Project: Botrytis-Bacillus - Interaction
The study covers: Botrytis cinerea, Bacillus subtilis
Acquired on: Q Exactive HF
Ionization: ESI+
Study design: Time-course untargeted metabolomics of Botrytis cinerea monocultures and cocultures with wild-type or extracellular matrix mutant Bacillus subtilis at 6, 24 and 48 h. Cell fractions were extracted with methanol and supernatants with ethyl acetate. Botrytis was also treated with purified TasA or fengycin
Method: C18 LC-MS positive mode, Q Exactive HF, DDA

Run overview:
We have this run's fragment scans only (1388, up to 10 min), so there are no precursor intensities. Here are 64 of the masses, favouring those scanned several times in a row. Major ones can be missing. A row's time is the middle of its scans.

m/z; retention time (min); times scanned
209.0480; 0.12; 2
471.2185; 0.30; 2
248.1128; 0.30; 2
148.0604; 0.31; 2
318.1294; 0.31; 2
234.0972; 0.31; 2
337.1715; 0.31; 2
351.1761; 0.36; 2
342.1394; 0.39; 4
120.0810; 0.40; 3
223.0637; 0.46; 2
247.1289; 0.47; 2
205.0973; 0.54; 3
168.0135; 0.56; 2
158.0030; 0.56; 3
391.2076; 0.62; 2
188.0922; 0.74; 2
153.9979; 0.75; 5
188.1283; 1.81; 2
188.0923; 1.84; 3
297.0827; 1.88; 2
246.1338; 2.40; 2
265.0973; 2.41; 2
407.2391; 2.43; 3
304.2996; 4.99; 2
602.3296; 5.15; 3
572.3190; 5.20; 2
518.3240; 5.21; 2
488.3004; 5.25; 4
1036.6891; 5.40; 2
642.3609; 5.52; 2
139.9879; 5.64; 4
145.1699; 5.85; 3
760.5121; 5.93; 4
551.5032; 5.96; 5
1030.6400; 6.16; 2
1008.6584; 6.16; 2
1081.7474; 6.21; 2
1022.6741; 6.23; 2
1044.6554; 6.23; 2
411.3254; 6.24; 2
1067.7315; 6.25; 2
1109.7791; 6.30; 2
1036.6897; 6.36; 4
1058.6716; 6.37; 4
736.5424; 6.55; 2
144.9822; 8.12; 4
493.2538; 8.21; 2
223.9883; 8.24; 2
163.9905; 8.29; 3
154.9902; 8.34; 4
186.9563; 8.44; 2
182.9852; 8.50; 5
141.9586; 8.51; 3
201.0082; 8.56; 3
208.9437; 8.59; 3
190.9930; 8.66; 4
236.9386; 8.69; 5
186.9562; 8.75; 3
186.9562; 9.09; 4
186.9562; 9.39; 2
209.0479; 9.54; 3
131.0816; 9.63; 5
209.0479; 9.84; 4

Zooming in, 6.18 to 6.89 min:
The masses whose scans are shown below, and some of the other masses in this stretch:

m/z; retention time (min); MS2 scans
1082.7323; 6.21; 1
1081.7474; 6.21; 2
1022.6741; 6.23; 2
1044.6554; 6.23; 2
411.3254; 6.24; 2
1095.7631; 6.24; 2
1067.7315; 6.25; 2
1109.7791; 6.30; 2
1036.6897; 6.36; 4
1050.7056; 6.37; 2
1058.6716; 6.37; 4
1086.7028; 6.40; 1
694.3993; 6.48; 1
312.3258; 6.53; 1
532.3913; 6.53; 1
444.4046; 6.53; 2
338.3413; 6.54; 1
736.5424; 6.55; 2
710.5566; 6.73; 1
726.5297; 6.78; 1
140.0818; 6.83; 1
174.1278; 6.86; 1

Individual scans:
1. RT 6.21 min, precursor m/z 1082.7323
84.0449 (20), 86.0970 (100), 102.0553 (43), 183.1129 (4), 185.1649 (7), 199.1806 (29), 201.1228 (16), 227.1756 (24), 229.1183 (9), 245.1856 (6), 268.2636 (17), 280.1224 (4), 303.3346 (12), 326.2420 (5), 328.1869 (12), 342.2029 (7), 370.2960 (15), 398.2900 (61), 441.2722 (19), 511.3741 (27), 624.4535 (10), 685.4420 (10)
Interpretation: Ion formula probably C55H100N7O14+. Another ion of the same compound would help confirm this. (p = 0.78).
Assigned peaks:
- 84.0449 = C4H6NO+
- 86.0970 = C5H12N+
- 102.0553 = C4H8NO2+
- 183.1129 = C9H15N2O2+
- 185.1649 = C10H21N2O+
- 199.1806 = C11H23N2O+
- 227.1756 = C12H23N2O2+
- 229.1183 = C10H17N2O4+
- 245.1856 = C12H25N2O3+
- 268.2636 = C17H34NO+
- 328.1869 = C15H26N3O5+
- 342.2029 = C16H28N3O5+
- 398.2900 = C22H40NO5+
- 441.2722 = C21H37N4O6+
- 511.3741 = C28H51N2O6+
- 624.4535 = C29H62N5O9+

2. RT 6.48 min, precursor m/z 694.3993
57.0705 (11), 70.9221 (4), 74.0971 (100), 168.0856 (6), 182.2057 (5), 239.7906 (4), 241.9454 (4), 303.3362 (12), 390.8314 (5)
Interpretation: Fragments with one fitting formula: 74.0971 C4H12N+, 57.0705 C4H9+. No confident formula. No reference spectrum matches.

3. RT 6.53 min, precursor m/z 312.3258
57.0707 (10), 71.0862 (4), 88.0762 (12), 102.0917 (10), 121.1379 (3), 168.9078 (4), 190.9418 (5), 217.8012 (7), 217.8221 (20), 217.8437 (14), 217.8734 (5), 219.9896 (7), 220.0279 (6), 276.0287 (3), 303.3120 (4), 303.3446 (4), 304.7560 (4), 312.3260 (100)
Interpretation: Ion formula probably C20H42NO+.

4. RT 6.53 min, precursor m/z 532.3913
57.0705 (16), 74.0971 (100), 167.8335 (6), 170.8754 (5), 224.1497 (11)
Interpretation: Composition C32H55NO3P+; not identified further. (p = 0.90). Likely class: Benzene and substituted derivatives. This scan alone may not settle the call.
Assigned peaks:
- 57.0705 = C4H9+

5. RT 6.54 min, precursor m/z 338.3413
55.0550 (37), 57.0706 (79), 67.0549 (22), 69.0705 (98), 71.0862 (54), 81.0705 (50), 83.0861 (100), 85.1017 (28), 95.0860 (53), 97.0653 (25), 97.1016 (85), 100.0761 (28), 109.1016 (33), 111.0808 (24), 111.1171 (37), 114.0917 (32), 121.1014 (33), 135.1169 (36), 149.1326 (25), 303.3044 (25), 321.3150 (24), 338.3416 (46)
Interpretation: Ion C22H44NO+, likely [M+H]+ of C22H43NO; structure open. (p = 0.94). Likely class: Fatty Acyls.
Assigned peaks:
- 55.0550 = C4H7+
- 57.0706 = C4H9+
- 67.0549 = C5H7+
- 69.0705 = C5H9+
- 71.0862 = C5H11+
- 81.0705 = C6H9+
- 83.0861 = C6H11+
- 85.1017 = C6H13+
- 95.0860 = C7H11+
- 97.0653 = C6H9O+
- 97.1016 = C7H13+
- 100.0761 = C5H10NO+
- 109.1016 = C8H13+
- 111.0808 = C7H11O+
- 111.1171 = C8H15+
- 114.0917 = C6H12NO+
- 121.1014 = C9H13+
- 135.1169 = C10H15+
- 149.1326 = C11H17+
- 303.3044 = C22H39+ loss of H2O + NH3
- 321.3150 = C22H41O+ loss of NH3
- 338.3416 = C22H44NO+ (precursor)

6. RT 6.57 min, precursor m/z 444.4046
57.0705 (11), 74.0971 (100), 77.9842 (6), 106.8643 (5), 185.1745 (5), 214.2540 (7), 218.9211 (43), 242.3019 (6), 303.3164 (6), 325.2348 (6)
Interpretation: Composition C26H54NO4+; not identified further. This scan alone may not settle the call. (p = 0.92).
Structure candidates for C26H53NO4 [M+H]+, most likely first:
- 0.18 (1-hydroxy-3-octadecoxypropan-2-yl) N-butylcarbamate, CCCCCCCCCCCCCCCCCCOCC(CO)OC(=O)NCCCC
- 0.82 none of these
Assigned peaks:
- 57.0705 = C4H9+
- 74.0971 = C4H12N+
- 214.2540 = C14H32N+

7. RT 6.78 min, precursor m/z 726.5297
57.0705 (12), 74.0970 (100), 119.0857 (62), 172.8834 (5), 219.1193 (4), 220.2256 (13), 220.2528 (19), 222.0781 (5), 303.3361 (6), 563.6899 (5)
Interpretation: Fragments with one fitting formula: 119.0857 C9H11+, 74.0970 C4H12N+, 57.0705 C4H9+. No confident formula. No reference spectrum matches.

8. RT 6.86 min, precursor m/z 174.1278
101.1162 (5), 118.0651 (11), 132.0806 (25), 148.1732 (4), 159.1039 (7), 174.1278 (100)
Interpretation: [M+H]+ of C12H15N; best candidate, uncertain: 2,2,4-Trimethyl-1,2-dihydroquinoline, CC1=CC(C)(C)Nc2ccccc21. (p = 0.58).
Structure candidates for C12H15N [M+H]+, most likely first:
- 0.58 2,2,4-Trimethyl-1,2-dihydroquinoline, CC1=CC(C)(C)Nc2ccccc21
- 0.42 none of these
Assigned peaks:
- 118.0651 = C8H8N+ loss of C4H8
- 132.0806 = C9H10N+ loss of C3H6
- 159.1039 = C11H13N+•
- 174.1278 = C12H16N+ (precursor)

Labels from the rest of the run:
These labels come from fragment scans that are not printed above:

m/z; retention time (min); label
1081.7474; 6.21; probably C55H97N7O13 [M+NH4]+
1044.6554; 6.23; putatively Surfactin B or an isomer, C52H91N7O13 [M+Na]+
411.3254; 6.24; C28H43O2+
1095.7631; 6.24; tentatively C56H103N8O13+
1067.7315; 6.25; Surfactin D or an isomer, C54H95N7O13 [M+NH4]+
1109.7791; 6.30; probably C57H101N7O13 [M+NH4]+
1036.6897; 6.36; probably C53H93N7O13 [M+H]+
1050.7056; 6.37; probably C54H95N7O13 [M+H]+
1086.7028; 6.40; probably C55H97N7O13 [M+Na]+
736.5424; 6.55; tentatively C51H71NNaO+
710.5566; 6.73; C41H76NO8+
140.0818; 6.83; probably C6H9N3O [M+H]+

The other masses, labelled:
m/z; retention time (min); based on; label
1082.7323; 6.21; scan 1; tentatively C55H100N7O14+
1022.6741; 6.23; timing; probably [M+H]+ of the molecule that gives 1044.6554 (putatively Surfactin B or an isomer)
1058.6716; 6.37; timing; probably [M+Na]+ of the molecule that gives 1036.6897 (C53H93N7O13)
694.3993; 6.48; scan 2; unknown
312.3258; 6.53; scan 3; tentatively C20H42NO+
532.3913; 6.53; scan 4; probably C32H55NO3P+
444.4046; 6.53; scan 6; probably C26H54NO4+
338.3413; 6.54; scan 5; probably C22H43NO [M+H]+
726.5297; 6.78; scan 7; unknown
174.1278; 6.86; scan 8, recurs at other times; tentatively 2,2,4-Trimethyl-1,2-dihydroquinoline, C12H15N [M+H]+, usually a lab contaminant (perhaps background, or a peak's tail)

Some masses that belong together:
- At 6.23 min, 2 masses probably come from one molecule, putatively Surfactin B or an isomer (C52H91N7O13): 1044.6554 [M+Na]+ and 1022.6741 [M+H]+.
- At 6.36 min, 2 masses probably come from one molecule, C53H93N7O13: 1036.6897 [M+H]+ and 1058.6716 [M+Na]+.